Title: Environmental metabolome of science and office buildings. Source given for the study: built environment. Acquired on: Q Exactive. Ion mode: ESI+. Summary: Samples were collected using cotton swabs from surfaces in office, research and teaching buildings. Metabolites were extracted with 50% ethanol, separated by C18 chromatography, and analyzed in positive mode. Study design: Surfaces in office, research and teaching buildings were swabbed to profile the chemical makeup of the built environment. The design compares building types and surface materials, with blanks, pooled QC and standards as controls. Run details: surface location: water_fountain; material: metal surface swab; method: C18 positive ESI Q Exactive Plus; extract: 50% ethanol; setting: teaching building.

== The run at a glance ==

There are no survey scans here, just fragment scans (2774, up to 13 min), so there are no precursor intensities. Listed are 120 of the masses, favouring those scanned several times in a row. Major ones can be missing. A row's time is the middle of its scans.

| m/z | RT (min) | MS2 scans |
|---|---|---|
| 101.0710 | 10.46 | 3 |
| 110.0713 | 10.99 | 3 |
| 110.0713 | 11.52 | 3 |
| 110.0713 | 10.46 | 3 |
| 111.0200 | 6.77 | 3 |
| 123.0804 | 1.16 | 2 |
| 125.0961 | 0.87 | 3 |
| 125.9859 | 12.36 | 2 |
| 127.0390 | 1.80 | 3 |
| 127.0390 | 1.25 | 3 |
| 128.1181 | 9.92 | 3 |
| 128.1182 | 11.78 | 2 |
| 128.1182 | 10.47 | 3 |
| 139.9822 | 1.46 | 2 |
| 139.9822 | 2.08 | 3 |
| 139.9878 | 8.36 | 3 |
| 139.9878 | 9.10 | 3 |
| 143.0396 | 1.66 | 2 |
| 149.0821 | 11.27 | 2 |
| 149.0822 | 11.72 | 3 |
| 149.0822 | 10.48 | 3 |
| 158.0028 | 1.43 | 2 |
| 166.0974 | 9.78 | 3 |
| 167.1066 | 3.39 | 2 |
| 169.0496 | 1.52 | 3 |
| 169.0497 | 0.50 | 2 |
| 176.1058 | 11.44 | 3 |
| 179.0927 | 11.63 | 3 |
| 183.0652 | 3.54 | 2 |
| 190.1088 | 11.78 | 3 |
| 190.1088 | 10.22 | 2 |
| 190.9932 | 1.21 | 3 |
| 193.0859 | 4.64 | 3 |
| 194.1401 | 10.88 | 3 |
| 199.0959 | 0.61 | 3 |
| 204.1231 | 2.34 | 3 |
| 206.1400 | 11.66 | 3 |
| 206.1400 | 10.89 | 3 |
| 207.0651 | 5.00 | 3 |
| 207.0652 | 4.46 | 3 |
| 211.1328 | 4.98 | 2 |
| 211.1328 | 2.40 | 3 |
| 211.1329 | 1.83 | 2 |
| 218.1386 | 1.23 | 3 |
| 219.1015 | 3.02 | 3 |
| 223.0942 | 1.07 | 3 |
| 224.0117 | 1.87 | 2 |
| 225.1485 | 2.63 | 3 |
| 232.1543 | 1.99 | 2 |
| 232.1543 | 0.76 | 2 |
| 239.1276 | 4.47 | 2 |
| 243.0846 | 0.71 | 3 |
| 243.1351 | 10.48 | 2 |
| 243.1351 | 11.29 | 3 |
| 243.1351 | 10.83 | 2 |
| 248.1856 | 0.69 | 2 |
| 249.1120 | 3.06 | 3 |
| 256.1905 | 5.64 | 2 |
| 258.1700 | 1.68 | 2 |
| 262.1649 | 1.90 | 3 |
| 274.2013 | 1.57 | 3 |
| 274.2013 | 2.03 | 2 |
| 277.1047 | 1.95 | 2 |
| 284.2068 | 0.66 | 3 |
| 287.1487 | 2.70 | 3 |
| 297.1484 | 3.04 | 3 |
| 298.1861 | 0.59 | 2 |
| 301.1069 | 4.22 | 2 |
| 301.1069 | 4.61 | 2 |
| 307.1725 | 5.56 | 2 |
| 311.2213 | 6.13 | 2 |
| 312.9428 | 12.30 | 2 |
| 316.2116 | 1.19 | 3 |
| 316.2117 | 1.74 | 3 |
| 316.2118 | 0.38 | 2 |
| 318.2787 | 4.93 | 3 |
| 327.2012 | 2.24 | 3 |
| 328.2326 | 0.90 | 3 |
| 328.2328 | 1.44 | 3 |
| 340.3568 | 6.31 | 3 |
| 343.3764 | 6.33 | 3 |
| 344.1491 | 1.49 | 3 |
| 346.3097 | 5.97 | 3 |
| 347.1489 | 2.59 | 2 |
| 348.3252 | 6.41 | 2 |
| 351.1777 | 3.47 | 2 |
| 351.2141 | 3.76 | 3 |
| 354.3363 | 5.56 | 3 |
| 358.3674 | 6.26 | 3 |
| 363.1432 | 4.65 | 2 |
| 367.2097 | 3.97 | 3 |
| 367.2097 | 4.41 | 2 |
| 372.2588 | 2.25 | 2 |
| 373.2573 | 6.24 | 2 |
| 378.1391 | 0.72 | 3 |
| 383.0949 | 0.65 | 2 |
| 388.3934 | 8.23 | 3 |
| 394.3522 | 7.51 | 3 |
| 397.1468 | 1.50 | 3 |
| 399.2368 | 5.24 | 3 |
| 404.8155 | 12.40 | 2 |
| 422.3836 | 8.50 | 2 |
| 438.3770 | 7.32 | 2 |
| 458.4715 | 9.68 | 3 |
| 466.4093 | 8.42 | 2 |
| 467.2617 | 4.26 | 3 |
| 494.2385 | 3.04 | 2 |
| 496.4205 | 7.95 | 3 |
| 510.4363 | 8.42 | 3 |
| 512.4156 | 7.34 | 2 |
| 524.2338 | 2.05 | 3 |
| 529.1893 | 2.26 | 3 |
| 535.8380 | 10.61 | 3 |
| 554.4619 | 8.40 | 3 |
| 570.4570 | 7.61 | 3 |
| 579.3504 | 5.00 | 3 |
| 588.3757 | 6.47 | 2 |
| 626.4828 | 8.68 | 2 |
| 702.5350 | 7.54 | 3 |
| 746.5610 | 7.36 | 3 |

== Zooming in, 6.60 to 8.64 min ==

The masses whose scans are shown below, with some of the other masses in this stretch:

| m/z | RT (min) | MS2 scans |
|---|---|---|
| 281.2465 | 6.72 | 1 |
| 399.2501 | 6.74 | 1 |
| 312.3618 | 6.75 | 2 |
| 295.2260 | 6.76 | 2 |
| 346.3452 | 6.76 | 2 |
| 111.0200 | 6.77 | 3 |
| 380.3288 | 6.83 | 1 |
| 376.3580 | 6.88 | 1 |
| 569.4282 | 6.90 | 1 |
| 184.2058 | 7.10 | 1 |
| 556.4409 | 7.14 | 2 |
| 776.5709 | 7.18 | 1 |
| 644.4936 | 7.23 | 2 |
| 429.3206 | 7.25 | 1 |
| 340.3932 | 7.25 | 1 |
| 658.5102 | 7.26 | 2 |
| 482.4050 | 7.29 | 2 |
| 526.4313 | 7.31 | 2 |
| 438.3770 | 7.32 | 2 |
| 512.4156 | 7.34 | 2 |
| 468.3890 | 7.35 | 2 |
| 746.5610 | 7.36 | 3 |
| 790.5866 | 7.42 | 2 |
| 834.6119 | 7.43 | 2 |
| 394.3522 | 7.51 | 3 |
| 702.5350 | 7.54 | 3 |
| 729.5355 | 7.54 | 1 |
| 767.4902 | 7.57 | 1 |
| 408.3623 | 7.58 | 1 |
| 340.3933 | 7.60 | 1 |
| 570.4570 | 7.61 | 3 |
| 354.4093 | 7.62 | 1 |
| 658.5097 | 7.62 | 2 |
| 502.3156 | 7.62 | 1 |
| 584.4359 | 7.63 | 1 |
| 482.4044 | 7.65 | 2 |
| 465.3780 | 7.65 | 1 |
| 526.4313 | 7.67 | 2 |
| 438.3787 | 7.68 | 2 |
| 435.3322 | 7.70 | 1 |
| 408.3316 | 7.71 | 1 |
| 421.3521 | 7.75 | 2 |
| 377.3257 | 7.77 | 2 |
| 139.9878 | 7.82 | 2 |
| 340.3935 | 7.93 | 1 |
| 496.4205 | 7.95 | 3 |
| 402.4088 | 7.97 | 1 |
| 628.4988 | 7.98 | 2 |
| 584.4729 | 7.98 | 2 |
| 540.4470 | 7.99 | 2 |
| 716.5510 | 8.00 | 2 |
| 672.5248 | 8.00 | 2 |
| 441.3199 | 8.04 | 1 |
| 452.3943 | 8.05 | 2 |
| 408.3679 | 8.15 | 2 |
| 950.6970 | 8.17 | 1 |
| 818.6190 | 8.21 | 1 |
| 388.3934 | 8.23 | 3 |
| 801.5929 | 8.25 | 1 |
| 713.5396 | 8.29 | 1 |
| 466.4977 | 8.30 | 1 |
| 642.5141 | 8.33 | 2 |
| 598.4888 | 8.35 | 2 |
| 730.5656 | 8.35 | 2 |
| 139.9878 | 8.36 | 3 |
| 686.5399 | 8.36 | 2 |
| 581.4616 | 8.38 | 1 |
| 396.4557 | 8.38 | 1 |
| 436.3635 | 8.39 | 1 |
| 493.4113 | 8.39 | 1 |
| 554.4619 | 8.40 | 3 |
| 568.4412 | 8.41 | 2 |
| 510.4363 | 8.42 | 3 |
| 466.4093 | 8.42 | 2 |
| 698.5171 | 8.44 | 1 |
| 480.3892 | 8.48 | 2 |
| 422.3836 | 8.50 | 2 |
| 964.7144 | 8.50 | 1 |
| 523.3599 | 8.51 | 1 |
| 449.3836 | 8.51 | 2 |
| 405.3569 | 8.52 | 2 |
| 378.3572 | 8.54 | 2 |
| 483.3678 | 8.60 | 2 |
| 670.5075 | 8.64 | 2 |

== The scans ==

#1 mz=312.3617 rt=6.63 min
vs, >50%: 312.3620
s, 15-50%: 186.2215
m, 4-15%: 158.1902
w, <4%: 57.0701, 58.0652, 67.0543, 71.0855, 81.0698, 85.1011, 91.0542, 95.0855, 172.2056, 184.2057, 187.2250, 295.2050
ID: Ion C21H46N+, likely [M+H]+ of C21H45N; structure open. Likely class: Organonitrogen compounds.
Ranked candidates:
N-nonan-2-yldodecan-1-amine, CCCCCCCCCCCCNC(C)CCCCCCC as [M+H]+: 46%
decyl-dimethyl-(7-methyloctyl)azanium, CCCCCCCCCC[N+](C)(C)CCCCCCC(C)C as [M]+: 3%
other: 51%
Peaks:
m/z 57.0701 C4H9+
m/z 71.0855 C5H11+
m/z 85.1011 C6H13+
m/z 158.1902 C10H24N+ (loss of C11H22)
m/z 186.2215 C12H28N+ (loss of C9H18)
m/z 312.3620 C21H46N+ (precursor)

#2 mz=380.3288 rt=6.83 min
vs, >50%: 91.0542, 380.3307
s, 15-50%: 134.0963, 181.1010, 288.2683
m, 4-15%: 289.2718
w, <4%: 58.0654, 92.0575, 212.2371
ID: Ion C27H42N+, likely [M]+ of C27H42N; structure open.
Ranked candidates for C27H42N [M]+:
dibenzyl-dodecyl-methylazanium, CCCCCCCCCCCC[N+](C)(Cc1ccccc1)Cc1ccccc1: 48%
other: 52%
Peaks:
m/z 91.0542 C7H7+
m/z 134.0963 C9H12N+
m/z 181.1010 C14H13+ (loss of C13H29N)
m/z 212.2371 C14H30N+ (loss of C13H12)
m/z 288.2683 C20H34N+ (loss of C7H8)
m/z 380.3307 C27H42N+ (precursor)

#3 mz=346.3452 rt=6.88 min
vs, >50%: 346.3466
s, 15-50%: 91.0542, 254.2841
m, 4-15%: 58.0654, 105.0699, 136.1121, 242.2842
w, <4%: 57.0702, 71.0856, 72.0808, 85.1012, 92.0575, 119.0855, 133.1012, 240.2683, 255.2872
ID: The ion is C24H44N+. Likely class: Benzene and substituted derivatives.
Ranked candidates:
benzyl-dimethyl-pentadecylazanium, CCCCCCCCCCCCCCC[N+](C)(C)Cc1ccccc1 as [M]+: 39%
N-benzylheptadecan-1-amine, CCCCCCCCCCCCCCCCCNCc1ccccc1 as [M+H]+: 10%
N-benzyl-N-methylhexadecan-1-amine, CCCCCCCCCCCCCCCCN(C)Cc1ccccc1 as [M+H]+: 3%
other: 48%
Peaks:
m/z 57.0702 C4H9+
m/z 58.0654 C3H8N+
m/z 71.0856 C5H11+
m/z 72.0808 C4H10N+
m/z 91.0542 C7H7+
m/z 105.0699 C8H9+
m/z 119.0855 C9H11+
m/z 133.1012 C10H13+
m/z 136.1121 C9H14N+
m/z 242.2842 C16H36N+ (loss of C8H8)
m/z 254.2841 C17H36N+ (loss of C7H8)
m/z 346.3466 C24H44N+ (precursor)

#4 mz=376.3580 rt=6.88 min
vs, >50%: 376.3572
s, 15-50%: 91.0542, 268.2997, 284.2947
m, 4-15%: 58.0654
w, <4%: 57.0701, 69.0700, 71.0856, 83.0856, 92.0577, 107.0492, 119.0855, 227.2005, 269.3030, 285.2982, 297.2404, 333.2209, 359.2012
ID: Ion C25H46NO+, likely [M]+ of C25H46NO; structure open. Likely class: Benzene and substituted derivatives.
Ranked candidates for C25H46NO [M]+:
benzyl-(2-hydroxyhexadecyl)-dimethylazanium, CCCCCCCCCCCCCCC(O)C[N+](C)(C)Cc1ccccc1: 46%
other: 54%
Peaks:
m/z 58.0654 C3H8N+
m/z 69.0700 C5H9+
m/z 91.0542 C7H7+
m/z 119.0855 C9H11+
m/z 268.2997 C18H38N+ (loss of C7H8O)
m/z 284.2947 C18H38NO+ (loss of C7H8)
m/z 376.3572 C25H46NO+ (precursor)

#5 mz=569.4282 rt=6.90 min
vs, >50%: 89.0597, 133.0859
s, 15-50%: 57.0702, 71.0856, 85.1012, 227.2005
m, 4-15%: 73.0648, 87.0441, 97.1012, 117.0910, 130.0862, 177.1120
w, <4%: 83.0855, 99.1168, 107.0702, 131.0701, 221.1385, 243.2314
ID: [M+H]+ of C29H60O10; a weak lead is CCCCCCCCCCCOCCOCCOCCOCCOCCOCCOCCOCCOCCO or something close to it. Likely class: Organooxygen compounds.
Peaks:
m/z 57.0702 C4H9+
m/z 71.0856 C5H11+
m/z 73.0648 C4H9O+
m/z 85.1012 C6H13+
m/z 87.0441 C4H7O2+
m/z 89.0597 C4H9O2+
m/z 97.1012 C7H13+
m/z 117.0910 C6H13O2+
m/z 133.0859 C6H13O3+
m/z 177.1120 C8H17O4+
m/z 227.2005 C14H27O2+

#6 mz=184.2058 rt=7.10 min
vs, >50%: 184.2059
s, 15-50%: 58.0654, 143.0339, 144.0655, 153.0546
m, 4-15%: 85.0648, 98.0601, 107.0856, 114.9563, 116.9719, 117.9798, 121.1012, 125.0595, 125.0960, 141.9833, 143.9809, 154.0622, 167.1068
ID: Tentative composition C12H26N+.

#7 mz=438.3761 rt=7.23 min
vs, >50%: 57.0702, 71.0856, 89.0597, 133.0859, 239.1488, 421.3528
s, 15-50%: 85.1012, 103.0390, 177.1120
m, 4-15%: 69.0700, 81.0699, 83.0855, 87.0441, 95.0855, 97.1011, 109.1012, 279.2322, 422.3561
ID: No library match. No confident formula. Fragments with one fitting formula: 133.0859 C6H13O3+, 109.1012 C8H13+, 103.0390 C4H7O3+, 97.1011 C7H13+, 95.0855 C7H11+, 89.0597 C4H9O2+, 87.0441 C4H7O2+, 85.1012 C6H13+, 83.0855 C6H11+, 81.0699 C6H9+, 71.0856 C5H11+, 69.0700 C5H9+, 57.0702 C4H9+. Often a marker: 133.0859 (polyethylene glycol unit), 89.0597 (polyethylene glycol unit); isomers are possible.

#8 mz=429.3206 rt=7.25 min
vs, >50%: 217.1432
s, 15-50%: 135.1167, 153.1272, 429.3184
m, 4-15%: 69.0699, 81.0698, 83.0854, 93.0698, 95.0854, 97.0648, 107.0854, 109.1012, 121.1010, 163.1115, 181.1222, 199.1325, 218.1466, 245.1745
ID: Ion C24H45O6+, likely [M+H]+ of C24H44O6; structure open.
Ranked candidates for C24H44O6 [M+H]+:
O=C(O)CCCCCCCCCCCCOC(=O)CCCCCCCCCC(=O)O (in silico): 10%
other: 90%
Peaks:
m/z 69.0699 C5H9+
m/z 81.0698 C6H9+
m/z 83.0854 C6H11+
m/z 93.0698 C7H9+
m/z 95.0854 C7H11+
m/z 97.0648 C6H9O+
m/z 107.0854 C8H11+
m/z 109.1012 C8H13+
m/z 121.1010 C9H13+
m/z 135.1167 C10H15+
m/z 153.1272 C10H17O+
m/z 163.1115 C11H15O+
m/z 181.1222 C11H17O2+
m/z 199.1325 C11H19O3+
m/z 217.1432 C11H21O4+
m/z 245.1745 C13H25O4+ (loss of C11H20O2)
m/z 429.3184 C24H45O6+ (precursor)

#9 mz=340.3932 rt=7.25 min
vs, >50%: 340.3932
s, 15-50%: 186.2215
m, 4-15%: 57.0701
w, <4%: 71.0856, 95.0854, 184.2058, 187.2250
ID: The ion is C23H50N+. Likely class: Organonitrogen compounds.
Peaks:
m/z 57.0701 C4H9+
m/z 71.0856 C5H11+
m/z 184.2058 C12H26N+ (loss of C11H24)
m/z 186.2215 C12H28N+ (loss of C11H22)
m/z 340.3932 C23H50N+ (precursor)

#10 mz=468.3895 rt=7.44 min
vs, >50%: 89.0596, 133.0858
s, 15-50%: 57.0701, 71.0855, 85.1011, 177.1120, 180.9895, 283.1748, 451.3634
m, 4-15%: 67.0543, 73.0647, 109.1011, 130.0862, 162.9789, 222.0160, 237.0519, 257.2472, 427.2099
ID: Ion C24H54NO7+, likely [M+NH4]+ of C24H50O7; structure open. Likely class: Organooxygen compounds.
Ranked candidates for C24H50O7 [M+NH4]+:
Hexaethylene glycol monododecyl ether, CCCCCCCCCCCCOCCOCCOCCOCCOCCOCCO: 44%
other: 56%
Peaks:
m/z 57.0701 C4H9+
m/z 67.0543 C5H7+
m/z 71.0855 C5H11+
m/z 73.0647 C4H9O+
m/z 85.1011 C6H13+
m/z 109.1011 C8H13+
m/z 257.2472 C16H33O2+
m/z 283.1748 C12H27O7+ (loss of C12H27N)
m/z 451.3634 C24H51O7+ (loss of NH3)

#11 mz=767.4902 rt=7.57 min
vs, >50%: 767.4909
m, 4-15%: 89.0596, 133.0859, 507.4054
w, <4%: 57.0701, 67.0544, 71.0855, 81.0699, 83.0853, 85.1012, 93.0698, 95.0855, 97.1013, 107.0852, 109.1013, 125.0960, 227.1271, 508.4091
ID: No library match. No confident formula. Fragments with one fitting formula: 133.0859 C6H13O3+, 125.0960 C8H13O+, 109.1013 C8H13+, 107.0852 C8H11+, 97.1013 C7H13+, 95.0855 C7H11+, 93.0698 C7H9+, 89.0596 C4H9O2+, 85.1012 C6H13+, 83.0853 C6H11+, 81.0699 C6H9+, 71.0855 C5H11+, 67.0544 C5H7+, 57.0701 C4H9+. Often a marker: 133.0859 (polyethylene glycol unit), 89.0596 (polyethylene glycol unit); isomers are possible.

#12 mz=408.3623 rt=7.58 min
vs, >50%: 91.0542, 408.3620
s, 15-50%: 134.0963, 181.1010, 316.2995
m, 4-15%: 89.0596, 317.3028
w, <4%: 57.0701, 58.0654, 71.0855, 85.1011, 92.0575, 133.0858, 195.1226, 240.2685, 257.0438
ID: Ion C29H46N+, likely [M]+ of C29H46N; structure open.
Ranked candidates for C29H46N [M]+:
CCCCCCCCCCCCCC[N+](C)(Cc1ccccc1)Cc1ccccc1 (in silico): 17%
other: 83%
Peaks:
m/z 57.0701 C4H9+
m/z 71.0855 C5H11+
m/z 91.0542 C7H7+
m/z 134.0963 C9H12N+
m/z 181.1010 C14H13+
m/z 240.2685 C16H34N+ (loss of C13H12)
m/z 316.2995 C22H38N+ (loss of C7H8)
m/z 408.3620 C29H46N+ (precursor)

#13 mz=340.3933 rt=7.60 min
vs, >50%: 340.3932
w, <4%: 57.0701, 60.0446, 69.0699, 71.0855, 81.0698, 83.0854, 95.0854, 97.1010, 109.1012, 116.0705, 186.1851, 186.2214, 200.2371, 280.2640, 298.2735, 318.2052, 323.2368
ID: Tentative composition C23H50N+.

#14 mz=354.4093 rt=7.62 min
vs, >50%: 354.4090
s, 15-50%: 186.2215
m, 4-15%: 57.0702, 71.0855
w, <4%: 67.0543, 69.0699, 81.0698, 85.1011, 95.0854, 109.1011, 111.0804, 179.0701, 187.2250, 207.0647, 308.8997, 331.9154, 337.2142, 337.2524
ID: The ion is C24H52N+. Likely class: Organonitrogen compounds.
Peaks:
m/z 57.0702 C4H9+
m/z 71.0855 C5H11+
m/z 85.1011 C6H13+
m/z 186.2215 C12H28N+ (loss of C12H24)
m/z 354.4090 C24H52N+ (precursor)

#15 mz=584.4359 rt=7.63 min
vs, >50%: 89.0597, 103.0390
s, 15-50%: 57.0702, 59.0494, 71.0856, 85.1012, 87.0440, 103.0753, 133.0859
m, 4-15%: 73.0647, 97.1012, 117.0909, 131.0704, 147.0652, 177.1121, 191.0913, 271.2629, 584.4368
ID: Ion C29H62NO10+, likely [M+NH4]+ of C29H58O10; structure open.
Ranked candidates for C29H58O10 [M+NH4]+:
CCCCCCCCCCCCCOCCOCCOCCOCCOCCOCCOCCOCC(=O)O: 50%
other: 50%
Peaks:
m/z 57.0702 C4H9+
m/z 59.0494 C3H7O+
m/z 71.0856 C5H11+
m/z 73.0647 C4H9O+
m/z 85.1012 C6H13+
m/z 87.0440 C4H7O2+
m/z 89.0597 C4H9O2+
m/z 97.1012 C7H13+
m/z 103.0390 C4H7O3+
m/z 103.0753 C5H11O2+
m/z 117.0909 C6H13O2+
m/z 131.0704 C6H11O3+
m/z 133.0859 C6H13O3+
m/z 147.0652 C6H11O4+
m/z 177.1121 C8H17O4+
m/z 191.0913 C8H15O5+
m/z 271.2629 C17H35O2+
m/z 584.4368 C29H62NO10+ (precursor)

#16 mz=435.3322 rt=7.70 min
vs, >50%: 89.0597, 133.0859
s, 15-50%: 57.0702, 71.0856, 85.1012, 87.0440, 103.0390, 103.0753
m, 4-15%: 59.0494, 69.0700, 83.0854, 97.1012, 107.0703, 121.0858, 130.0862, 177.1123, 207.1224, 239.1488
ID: Ion C23H47O7+, likely [M+H]+ of C23H46O7; structure open.
Ranked candidates for C23H46O7 [M+H]+:
CCCCCCCCCCCCCOC(=O)COCCOCCOCCOCCO: 26%
CCCCCCCCCCCCCOCCOCCOCCOCCOCC(=O)O: 7%
other: 67%
Peaks:
m/z 57.0702 C4H9+
m/z 59.0494 C3H7O+
m/z 69.0700 C5H9+
m/z 71.0856 C5H11+
m/z 83.0854 C6H11+
m/z 85.1012 C6H13+
m/z 87.0440 C4H7O2+
m/z 89.0597 C4H9O2+
m/z 97.1012 C7H13+
m/z 103.0390 C4H7O3+
m/z 103.0753 C5H11O2+
m/z 107.0703 C4H11O3+
m/z 121.0858 C5H13O3+
m/z 133.0859 C6H13O3+
m/z 177.1123 C8H17O4+
m/z 207.1224 C9H19O5+
m/z 239.1488 C10H23O6+ (loss of C13H24O)

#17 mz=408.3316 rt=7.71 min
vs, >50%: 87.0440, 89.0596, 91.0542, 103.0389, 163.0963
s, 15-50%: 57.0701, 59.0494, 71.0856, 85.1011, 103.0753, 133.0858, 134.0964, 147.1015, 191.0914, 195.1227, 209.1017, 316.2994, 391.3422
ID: Ion C21H46NO6+, likely [M+NH4]+ of C21H42O6; structure open.
Peaks:
m/z 57.0701 C4H9+
m/z 59.0494 C3H7O+
m/z 71.0856 C5H11+
m/z 85.1011 C6H13+
m/z 87.0440 C4H7O2+
m/z 91.0542 C7H7+
m/z 103.0389 C4H7O3+
m/z 103.0753 C5H11O2+
m/z 147.1015 C7H15O3+
m/z 163.0963 C7H15O4+
m/z 191.0914 C8H15O5+
m/z 195.1227 C8H19O5+
m/z 209.1017 C8H17O6+ (loss of C13H29N)

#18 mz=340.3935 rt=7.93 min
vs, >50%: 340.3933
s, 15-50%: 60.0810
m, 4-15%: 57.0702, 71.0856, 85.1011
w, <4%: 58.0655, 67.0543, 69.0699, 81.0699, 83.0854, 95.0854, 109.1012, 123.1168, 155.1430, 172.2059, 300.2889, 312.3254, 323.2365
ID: The ion is C23H50N+. Likely class: Organonitrogen compounds.
Peaks:
m/z 57.0702 C4H9+
m/z 60.0810 C3H10N+
m/z 71.0856 C5H11+
m/z 85.1011 C6H13+
m/z 172.2059 C11H26N+ (loss of C12H24)
m/z 340.3933 C23H50N+ (precursor)

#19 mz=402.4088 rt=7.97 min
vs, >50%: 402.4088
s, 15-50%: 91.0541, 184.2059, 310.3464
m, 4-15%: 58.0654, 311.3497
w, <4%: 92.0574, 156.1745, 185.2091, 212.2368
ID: The ion is C28H52N+. Likely class: Benzene and substituted derivatives.
Peaks:
m/z 58.0654 C3H8N+
m/z 91.0541 C7H7+
m/z 184.2059 C12H26N+
m/z 310.3464 C21H44N+ (loss of C7H8)
m/z 402.4088 C28H52N+ (precursor)

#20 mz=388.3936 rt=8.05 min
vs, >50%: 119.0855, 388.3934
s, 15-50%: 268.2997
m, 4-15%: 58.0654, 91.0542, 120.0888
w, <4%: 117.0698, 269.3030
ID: The ion is C27H50N+. Likely class: Benzene and substituted derivatives.
Peaks:
m/z 58.0654 C3H8N+
m/z 91.0542 C7H7+
m/z 119.0855 C9H11+
m/z 268.2997 C18H38N+ (loss of C9H12)
m/z 388.3934 C27H50N+ (precursor)

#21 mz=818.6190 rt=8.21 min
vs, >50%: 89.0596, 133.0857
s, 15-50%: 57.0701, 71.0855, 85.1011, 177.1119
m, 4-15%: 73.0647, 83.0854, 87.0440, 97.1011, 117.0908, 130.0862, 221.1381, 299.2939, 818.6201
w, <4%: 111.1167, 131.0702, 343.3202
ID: [M+NH4]+ of C41H84O14; a weak lead is CCCCCCCCCCCCCCCOCCOCCOCCOCCOCCOCCOCCOCCOCCOCCOCCOCCOCCO or something close to it. Likely class: Organooxygen compounds.
Peaks:
m/z 57.0701 C4H9+
m/z 71.0855 C5H11+
m/z 73.0647 C4H9O+
m/z 83.0854 C6H11+
m/z 85.1011 C6H13+
m/z 87.0440 C4H7O2+
m/z 89.0596 C4H9O2+
m/z 97.1011 C7H13+
m/z 117.0908 C6H13O2+
m/z 133.0857 C6H13O3+
m/z 177.1119 C8H17O4+
m/z 221.1381 C10H21O5+
m/z 299.2939 C19H39O2+
m/z 818.6201 C41H88NO14+ (precursor)

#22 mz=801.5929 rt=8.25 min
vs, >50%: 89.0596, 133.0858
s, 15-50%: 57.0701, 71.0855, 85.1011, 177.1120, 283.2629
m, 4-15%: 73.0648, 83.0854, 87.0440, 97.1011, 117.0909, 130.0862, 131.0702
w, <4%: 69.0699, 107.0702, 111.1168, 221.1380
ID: Appears at about the same time as scan 21, and the two masses fit one molecule, C41H84O14, as [M+NH4]+ there and [M+H]+ here. The ion is then C41H85O14+.
Peaks:
m/z 57.0701 C4H9+
m/z 71.0855 C5H11+
m/z 73.0648 C4H9O+
m/z 83.0854 C6H11+
m/z 85.1011 C6H13+
m/z 87.0440 C4H7O2+
m/z 89.0596 C4H9O2+
m/z 97.1011 C7H13+
m/z 117.0909 C6H13O2+
m/z 131.0702 C6H11O3+
m/z 133.0858 C6H13O3+
m/z 177.1120 C8H17O4+
m/z 283.2629 C18H35O2+

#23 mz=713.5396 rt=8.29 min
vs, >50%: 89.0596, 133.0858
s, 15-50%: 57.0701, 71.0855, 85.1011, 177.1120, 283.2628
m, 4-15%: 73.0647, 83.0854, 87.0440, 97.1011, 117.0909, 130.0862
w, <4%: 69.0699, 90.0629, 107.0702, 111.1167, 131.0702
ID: The ion is C37H77O12+. Likely class: Organooxygen compounds.
Peaks:
m/z 57.0701 C4H9+
m/z 71.0855 C5H11+
m/z 73.0647 C4H9O+
m/z 83.0854 C6H11+
m/z 85.1011 C6H13+
m/z 87.0440 C4H7O2+
m/z 89.0596 C4H9O2+
m/z 97.1011 C7H13+
m/z 117.0909 C6H13O2+
m/z 133.0858 C6H13O3+
m/z 177.1120 C8H17O4+
m/z 283.2628 C18H35O2+

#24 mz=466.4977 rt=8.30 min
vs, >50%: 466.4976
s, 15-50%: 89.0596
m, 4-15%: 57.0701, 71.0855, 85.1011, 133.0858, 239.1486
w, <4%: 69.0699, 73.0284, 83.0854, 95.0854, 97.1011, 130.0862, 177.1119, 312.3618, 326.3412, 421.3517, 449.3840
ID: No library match. No confident formula. Fragments with one fitting formula: 133.0858 C6H13O3+, 130.0862 C6H12NO2+, 97.1011 C7H13+, 95.0854 C7H11+, 89.0596 C4H9O2+, 85.1011 C6H13+, 83.0854 C6H11+, 73.0284 C3H5O2+, 71.0855 C5H11+, 69.0699 C5H9+, 57.0701 C4H9+. Often a marker: 133.0858 (polyethylene glycol unit), 89.0596 (polyethylene glycol unit); isomers are possible.

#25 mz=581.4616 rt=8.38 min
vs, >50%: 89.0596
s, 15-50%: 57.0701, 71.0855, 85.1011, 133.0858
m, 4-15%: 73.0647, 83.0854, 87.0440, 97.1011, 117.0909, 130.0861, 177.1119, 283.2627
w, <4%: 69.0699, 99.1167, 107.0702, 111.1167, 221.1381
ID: The ion is C31H65O9+. Likely class: Organooxygen compounds.
Peaks:
m/z 57.0701 C4H9+
m/z 71.0855 C5H11+
m/z 73.0647 C4H9O+
m/z 83.0854 C6H11+
m/z 85.1011 C6H13+
m/z 87.0440 C4H7O2+
m/z 97.1011 C7H13+
m/z 117.0909 C6H13O2+
m/z 283.2627 C18H35O2+

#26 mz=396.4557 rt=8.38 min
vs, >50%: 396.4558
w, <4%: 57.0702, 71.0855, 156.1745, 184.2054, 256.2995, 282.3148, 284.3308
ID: The ion is C27H58N+. Likely class: Organonitrogen compounds.
Peaks:
m/z 57.0702 C4H9+
m/z 71.0855 C5H11+
m/z 156.1745 C10H22N+
m/z 184.2054 C12H26N+
m/z 256.2995 C17H38N+ (loss of C10H20)
m/z 282.3148 C19H40N+ (loss of C8H18)
m/z 284.3308 C19H42N+ (loss of C8H16)
m/z 396.4558 C27H58N+ (precursor)

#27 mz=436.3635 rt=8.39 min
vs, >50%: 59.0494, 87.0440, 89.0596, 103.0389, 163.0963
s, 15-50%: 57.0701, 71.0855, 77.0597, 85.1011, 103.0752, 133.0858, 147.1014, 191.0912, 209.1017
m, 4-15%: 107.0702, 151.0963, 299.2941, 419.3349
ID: The ion is C23H50NO6+.
Peaks:
m/z 57.0701 C4H9+
m/z 59.0494 C3H7O+
m/z 71.0855 C5H11+
m/z 77.0597 C3H9O2+
m/z 85.1011 C6H13+
m/z 87.0440 C4H7O2+
m/z 103.0389 C4H7O3+
m/z 103.0752 C5H11O2+
m/z 107.0702 C4H11O3+
m/z 147.1014 C7H15O3+
m/z 151.0963 C6H15O4+
m/z 163.0963 C7H15O4+
m/z 191.0912 C8H15O5+
m/z 209.1017 C8H17O6+
m/z 299.2941 C19H39O2+ (loss of C4H11NO4)

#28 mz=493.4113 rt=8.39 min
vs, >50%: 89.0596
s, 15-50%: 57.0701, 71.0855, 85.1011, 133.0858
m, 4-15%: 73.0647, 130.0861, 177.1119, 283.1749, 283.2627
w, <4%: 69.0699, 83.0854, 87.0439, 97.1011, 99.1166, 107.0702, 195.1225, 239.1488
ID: [M+H]+ of C27H56O7; a weak lead is CCCCCCCCCCCCCCCOCCOCCOCCOCCOCCOCCO or something close to it. Likely class: Organooxygen compounds.
Peaks:
m/z 57.0701 C4H9+
m/z 71.0855 C5H11+
m/z 73.0647 C4H9O+
m/z 85.1011 C6H13+
m/z 283.1749 C12H27O7+

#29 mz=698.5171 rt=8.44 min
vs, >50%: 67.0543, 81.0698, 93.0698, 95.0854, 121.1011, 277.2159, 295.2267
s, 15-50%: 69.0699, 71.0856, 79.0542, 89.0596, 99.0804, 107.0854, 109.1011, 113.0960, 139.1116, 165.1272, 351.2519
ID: Tentative composition C39H72NO9+.
Peaks:
m/z 67.0543 C5H7+
m/z 69.0699 C5H9+
m/z 71.0856 C5H11+
m/z 79.0542 C6H7+
m/z 81.0698 C6H9+
m/z 93.0698 C7H9+
m/z 95.0854 C7H11+
m/z 99.0804 C6H11O+
m/z 107.0854 C8H11+
m/z 109.1011 C8H13+
m/z 113.0960 C7H13O+
m/z 121.1011 C9H13+
m/z 139.1116 C9H15O+
m/z 165.1272 C11H17O+
m/z 277.2159 C18H29O2+
m/z 295.2267 C18H31O3+
m/z 351.2519 C21H35O4+

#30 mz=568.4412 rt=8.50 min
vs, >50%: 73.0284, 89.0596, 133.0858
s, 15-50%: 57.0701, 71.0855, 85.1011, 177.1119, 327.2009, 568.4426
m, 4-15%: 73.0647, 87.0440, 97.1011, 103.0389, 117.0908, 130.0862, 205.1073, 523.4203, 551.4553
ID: Ion C29H62NO9+, likely [M+NH4]+ of C29H58O9; structure open.
Ranked candidates for C29H58O9 [M+NH4]+:
CCCCCCCCCCCCCOCCOCCOCCOCCOCCOCCOCCC(=O)OC: 11%
CCCCCCCCCCCCOCCOCCOCCOCCOCCOCCOCCC(=O)OCC: 9%
CCCCCCCCCCCCCCOCCOCCOCCOCCOCCOCCOCCC(=O)O (in silico): 4%
other: 76%
Peaks:
m/z 57.0701 C4H9+
m/z 71.0855 C5H11+
m/z 73.0284 C3H5O2+
m/z 73.0647 C4H9O+
m/z 85.1011 C6H13+
m/z 87.0440 C4H7O2+
m/z 89.0596 C4H9O2+
m/z 97.1011 C7H13+
m/z 103.0389 C4H7O3+
m/z 117.0908 C6H13O2+
m/z 133.0858 C6H13O3+
m/z 177.1119 C8H17O4+
m/z 205.1073 C9H17O5+
m/z 327.2009 C14H31O8+
m/z 523.4203 C28H59O8+ (loss of CH3NO)
m/z 568.4426 C29H62NO9+ (precursor)

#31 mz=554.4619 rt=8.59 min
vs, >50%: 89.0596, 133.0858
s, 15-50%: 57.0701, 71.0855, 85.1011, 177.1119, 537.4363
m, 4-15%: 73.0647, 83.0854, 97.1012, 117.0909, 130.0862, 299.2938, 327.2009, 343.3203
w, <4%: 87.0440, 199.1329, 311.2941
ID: The ion is C29H64NO8+. Likely class: Organooxygen compounds.
Peaks:
m/z 57.0701 C4H9+
m/z 71.0855 C5H11+
m/z 73.0647 C4H9O+
m/z 83.0854 C6H11+
m/z 85.1011 C6H13+
m/z 97.1012 C7H13+
m/z 117.0909 C6H13O2+
m/z 299.2938 C19H39O2+
m/z 327.2009 C14H31O8+
m/z 537.4363 C29H61O8+ (loss of NH3)

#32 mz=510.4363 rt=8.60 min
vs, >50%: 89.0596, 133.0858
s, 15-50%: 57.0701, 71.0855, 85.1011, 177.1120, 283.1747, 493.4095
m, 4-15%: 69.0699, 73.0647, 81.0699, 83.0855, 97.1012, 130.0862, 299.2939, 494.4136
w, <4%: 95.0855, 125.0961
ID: This mass peaks at the same time as that of scan 28, and together they fit one molecule, C27H56O7, as [M+H]+ there and [M+NH4]+ here. [M+NH4]+ of C27H56O7; a weak lead is CCCCCCCCCCCCCCCOCCOCCOCCOCCOCCOCCO or something close to it. Likely class: Organooxygen compounds.
Peaks:
m/z 57.0701 C4H9+
m/z 69.0699 C5H9+
m/z 71.0855 C5H11+
m/z 73.0647 C4H9O+
m/z 81.0699 C6H9+
m/z 83.0855 C6H11+
m/z 85.1011 C6H13+
m/z 97.1012 C7H13+
m/z 283.1747 C12H27O7+
m/z 493.4095 C27H57O7+ (loss of NH3)

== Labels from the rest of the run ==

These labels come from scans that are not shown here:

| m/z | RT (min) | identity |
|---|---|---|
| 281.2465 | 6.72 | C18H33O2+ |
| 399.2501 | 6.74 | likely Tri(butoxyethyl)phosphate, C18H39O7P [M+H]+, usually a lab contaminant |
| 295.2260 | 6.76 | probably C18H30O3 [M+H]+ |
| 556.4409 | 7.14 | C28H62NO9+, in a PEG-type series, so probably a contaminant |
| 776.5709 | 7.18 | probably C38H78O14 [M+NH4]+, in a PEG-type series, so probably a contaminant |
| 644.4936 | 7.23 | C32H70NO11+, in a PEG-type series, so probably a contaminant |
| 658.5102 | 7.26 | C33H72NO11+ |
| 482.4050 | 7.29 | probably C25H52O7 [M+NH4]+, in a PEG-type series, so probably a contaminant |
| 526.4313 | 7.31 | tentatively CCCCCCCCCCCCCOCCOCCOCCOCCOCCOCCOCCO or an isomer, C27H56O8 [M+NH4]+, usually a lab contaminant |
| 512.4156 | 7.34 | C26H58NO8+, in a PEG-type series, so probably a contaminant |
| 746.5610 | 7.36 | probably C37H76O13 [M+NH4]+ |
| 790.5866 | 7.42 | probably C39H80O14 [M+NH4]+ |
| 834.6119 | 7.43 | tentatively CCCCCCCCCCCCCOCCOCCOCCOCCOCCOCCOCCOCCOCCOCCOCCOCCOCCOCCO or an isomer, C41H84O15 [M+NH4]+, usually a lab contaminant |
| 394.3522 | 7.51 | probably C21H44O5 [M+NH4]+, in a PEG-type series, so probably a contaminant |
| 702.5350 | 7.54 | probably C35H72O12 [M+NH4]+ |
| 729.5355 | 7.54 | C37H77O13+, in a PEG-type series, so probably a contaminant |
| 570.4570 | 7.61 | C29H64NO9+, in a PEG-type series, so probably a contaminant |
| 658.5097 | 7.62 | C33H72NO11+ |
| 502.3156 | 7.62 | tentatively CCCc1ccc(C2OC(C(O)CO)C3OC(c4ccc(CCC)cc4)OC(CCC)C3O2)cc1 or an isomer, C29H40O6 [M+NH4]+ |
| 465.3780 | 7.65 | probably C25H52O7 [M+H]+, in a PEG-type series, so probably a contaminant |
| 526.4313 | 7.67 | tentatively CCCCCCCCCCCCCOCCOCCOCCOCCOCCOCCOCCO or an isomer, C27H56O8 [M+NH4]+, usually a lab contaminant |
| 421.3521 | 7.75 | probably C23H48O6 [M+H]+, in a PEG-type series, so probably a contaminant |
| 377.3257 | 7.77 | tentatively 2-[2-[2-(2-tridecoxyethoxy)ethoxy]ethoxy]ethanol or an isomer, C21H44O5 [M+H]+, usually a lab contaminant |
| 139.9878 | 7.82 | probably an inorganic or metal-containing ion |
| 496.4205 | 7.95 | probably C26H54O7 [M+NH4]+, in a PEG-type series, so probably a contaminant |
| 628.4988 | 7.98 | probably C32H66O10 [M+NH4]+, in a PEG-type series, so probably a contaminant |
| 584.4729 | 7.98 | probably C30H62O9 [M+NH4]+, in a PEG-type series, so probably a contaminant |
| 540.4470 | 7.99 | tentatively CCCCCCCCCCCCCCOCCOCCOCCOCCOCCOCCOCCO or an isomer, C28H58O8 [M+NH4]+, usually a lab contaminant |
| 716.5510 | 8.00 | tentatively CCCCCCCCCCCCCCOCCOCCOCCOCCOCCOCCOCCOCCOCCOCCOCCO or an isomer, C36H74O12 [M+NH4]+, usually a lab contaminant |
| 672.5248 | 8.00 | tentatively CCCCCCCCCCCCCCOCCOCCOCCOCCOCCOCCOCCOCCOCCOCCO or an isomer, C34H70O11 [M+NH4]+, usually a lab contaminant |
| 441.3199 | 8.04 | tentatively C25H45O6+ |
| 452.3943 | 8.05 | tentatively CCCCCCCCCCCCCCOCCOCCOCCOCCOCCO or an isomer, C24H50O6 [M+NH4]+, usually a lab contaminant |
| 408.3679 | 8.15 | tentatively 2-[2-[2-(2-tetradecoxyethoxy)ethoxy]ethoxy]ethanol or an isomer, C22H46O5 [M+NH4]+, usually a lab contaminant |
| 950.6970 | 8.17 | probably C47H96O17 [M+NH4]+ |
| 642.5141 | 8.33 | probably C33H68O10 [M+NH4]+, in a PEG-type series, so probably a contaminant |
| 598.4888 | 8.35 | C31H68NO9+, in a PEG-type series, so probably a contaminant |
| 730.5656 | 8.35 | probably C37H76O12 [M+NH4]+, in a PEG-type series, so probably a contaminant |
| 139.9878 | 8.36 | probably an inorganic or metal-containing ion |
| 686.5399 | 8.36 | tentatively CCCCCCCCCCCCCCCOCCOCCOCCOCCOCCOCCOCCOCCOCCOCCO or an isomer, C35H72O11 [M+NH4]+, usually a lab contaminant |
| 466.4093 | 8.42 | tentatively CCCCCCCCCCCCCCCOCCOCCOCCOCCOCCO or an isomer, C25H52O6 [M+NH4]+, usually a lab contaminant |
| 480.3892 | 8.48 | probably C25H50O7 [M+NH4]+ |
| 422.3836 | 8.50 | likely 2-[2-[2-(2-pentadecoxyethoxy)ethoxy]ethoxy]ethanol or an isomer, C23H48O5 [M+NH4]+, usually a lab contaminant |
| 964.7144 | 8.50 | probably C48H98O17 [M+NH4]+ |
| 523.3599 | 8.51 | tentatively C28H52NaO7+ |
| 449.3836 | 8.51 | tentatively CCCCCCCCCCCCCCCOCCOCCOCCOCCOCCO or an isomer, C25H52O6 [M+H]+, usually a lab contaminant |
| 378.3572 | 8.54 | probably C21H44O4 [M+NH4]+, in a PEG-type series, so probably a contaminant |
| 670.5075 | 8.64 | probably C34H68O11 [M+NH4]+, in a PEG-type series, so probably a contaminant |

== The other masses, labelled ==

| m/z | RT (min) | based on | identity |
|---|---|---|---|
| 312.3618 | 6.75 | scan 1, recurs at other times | probably C21H45N [M+H]+ (perhaps background, or a peak's tail) |
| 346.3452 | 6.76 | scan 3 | C24H44N+ |
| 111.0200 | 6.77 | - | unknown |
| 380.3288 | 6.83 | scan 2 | probably C27H42N [M]+ |
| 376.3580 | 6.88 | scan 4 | probably C25H46NO [M]+ |
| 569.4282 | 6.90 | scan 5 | tentatively CCCCCCCCCCCOCCOCCOCCOCCOCCOCCOCCOCCOCCO or an isomer, C29H60O10 [M+H]+, usually a lab contaminant |
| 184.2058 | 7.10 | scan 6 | tentatively C12H26N+ |
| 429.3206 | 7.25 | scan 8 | probably C24H44O6 [M+H]+ |
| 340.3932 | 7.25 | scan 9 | C23H50N+ |
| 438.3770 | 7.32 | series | probably a PEG-type polymer or detergent, in a series 44.026 Da apart in neutral mass |
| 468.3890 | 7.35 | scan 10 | probably C24H50O7 [M+NH4]+, in a PEG-type series, so probably a contaminant |
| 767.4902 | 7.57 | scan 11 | unknown |
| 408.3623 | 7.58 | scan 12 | probably C29H46N [M]+ |
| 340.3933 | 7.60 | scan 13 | tentatively C23H50N+ |
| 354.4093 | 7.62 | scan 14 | C24H52N+ |
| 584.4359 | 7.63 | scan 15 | probably C29H58O10 [M+NH4]+ |
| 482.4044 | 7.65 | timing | probably [M+NH4]+ of the molecule that gives 465.3780 (C25H52O7), in a PEG-type series, so probably a contaminant |
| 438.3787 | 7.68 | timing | probably [M+NH4]+ of the molecule that gives 421.3521 (C23H48O6), in a PEG-type series, so probably a contaminant |
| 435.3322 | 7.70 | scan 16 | probably C23H46O7 [M+H]+ |
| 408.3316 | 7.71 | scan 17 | probably C21H42O6 [M+NH4]+ |
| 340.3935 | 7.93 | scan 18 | C23H50N+ |
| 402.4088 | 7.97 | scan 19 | C28H52N+ |
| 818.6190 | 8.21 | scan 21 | tentatively CCCCCCCCCCCCCCCOCCOCCOCCOCCOCCOCCOCCOCCOCCOCCOCCOCCOCCO or an isomer, C41H84O14 [M+NH4]+, usually a lab contaminant |
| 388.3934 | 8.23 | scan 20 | C27H50N+ |
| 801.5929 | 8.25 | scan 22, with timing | probably [M+H]+ of the molecule that gives 818.6190 (C41H84O14), usually a lab contaminant |
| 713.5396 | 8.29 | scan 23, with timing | probably [M+H]+ of the molecule that gives 730.5656 (C37H76O12), in a PEG-type series, so probably a contaminant |
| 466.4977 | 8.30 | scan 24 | unknown |
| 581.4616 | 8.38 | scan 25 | C31H65O9+, in a PEG-type series, so probably a contaminant |
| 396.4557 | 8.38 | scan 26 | C27H58N+ |
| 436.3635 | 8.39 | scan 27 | C23H50NO6+ |
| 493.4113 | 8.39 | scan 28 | tentatively CCCCCCCCCCCCCCCOCCOCCOCCOCCOCCOCCO or an isomer, C27H56O7 [M+H]+, usually a lab contaminant |
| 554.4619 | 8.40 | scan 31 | C29H64NO8+, in a PEG-type series, so probably a contaminant |
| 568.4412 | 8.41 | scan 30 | probably C29H58O9 [M+NH4]+ |
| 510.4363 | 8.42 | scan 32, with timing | probably [M+NH4]+ of the molecule that gives 493.4113 (tentatively CCCCCCCCCCCCCCCOCCOCCOCCOCCOCCOCCO or an isomer), usually a lab contaminant |
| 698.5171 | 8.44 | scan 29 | tentatively C39H72NO9+ |
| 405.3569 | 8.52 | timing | probably [M+H]+ of the molecule that gives 422.3836 (C23H48O5), usually a lab contaminant |
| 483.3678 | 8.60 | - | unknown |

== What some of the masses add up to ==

- At 7.65 min, 2 masses probably come from one molecule, C25H52O7, in a PEG-type series, so probably a contaminant: 465.3780 [M+H]+ and 482.4044 [M+NH4]+.
- At 7.75 min, 2 masses probably come from one molecule, C23H48O6, in a PEG-type series, so probably a contaminant: 421.3521 [M+H]+ and 438.3787 [M+NH4]+.
- At 8.21 min, 2 masses probably come from one molecule, tentatively CCCCCCCCCCCCCCCOCCOCCOCCOCCOCCOCCOCCOCCOCCOCCOCCOCCOCCO or an isomer (C41H84O14), usually a lab contaminant: 818.6190 [M+NH4]+ and 801.5929 [M+H]+.
- At 8.35 min, 2 masses probably come from one molecule, C37H76O12, in a PEG-type series, so probably a contaminant: 730.5656 [M+NH4]+ and 713.5396 [M+H]+.
- At 8.39 min, 2 masses probably come from one molecule, tentatively CCCCCCCCCCCCCCCOCCOCCOCCOCCOCCOCCO or an isomer (C27H56O7), usually a lab contaminant: 493.4113 [M+H]+ and 510.4363 [M+NH4]+.
- At 8.50 min, 2 masses probably come from one molecule, likely 2-[2-[2-(2-pentadecoxyethoxy)ethoxy]ethoxy]ethanol or an isomer (C23H48O5), usually a lab contaminant: 422.3836 [M+NH4]+ and 405.3569 [M+H]+.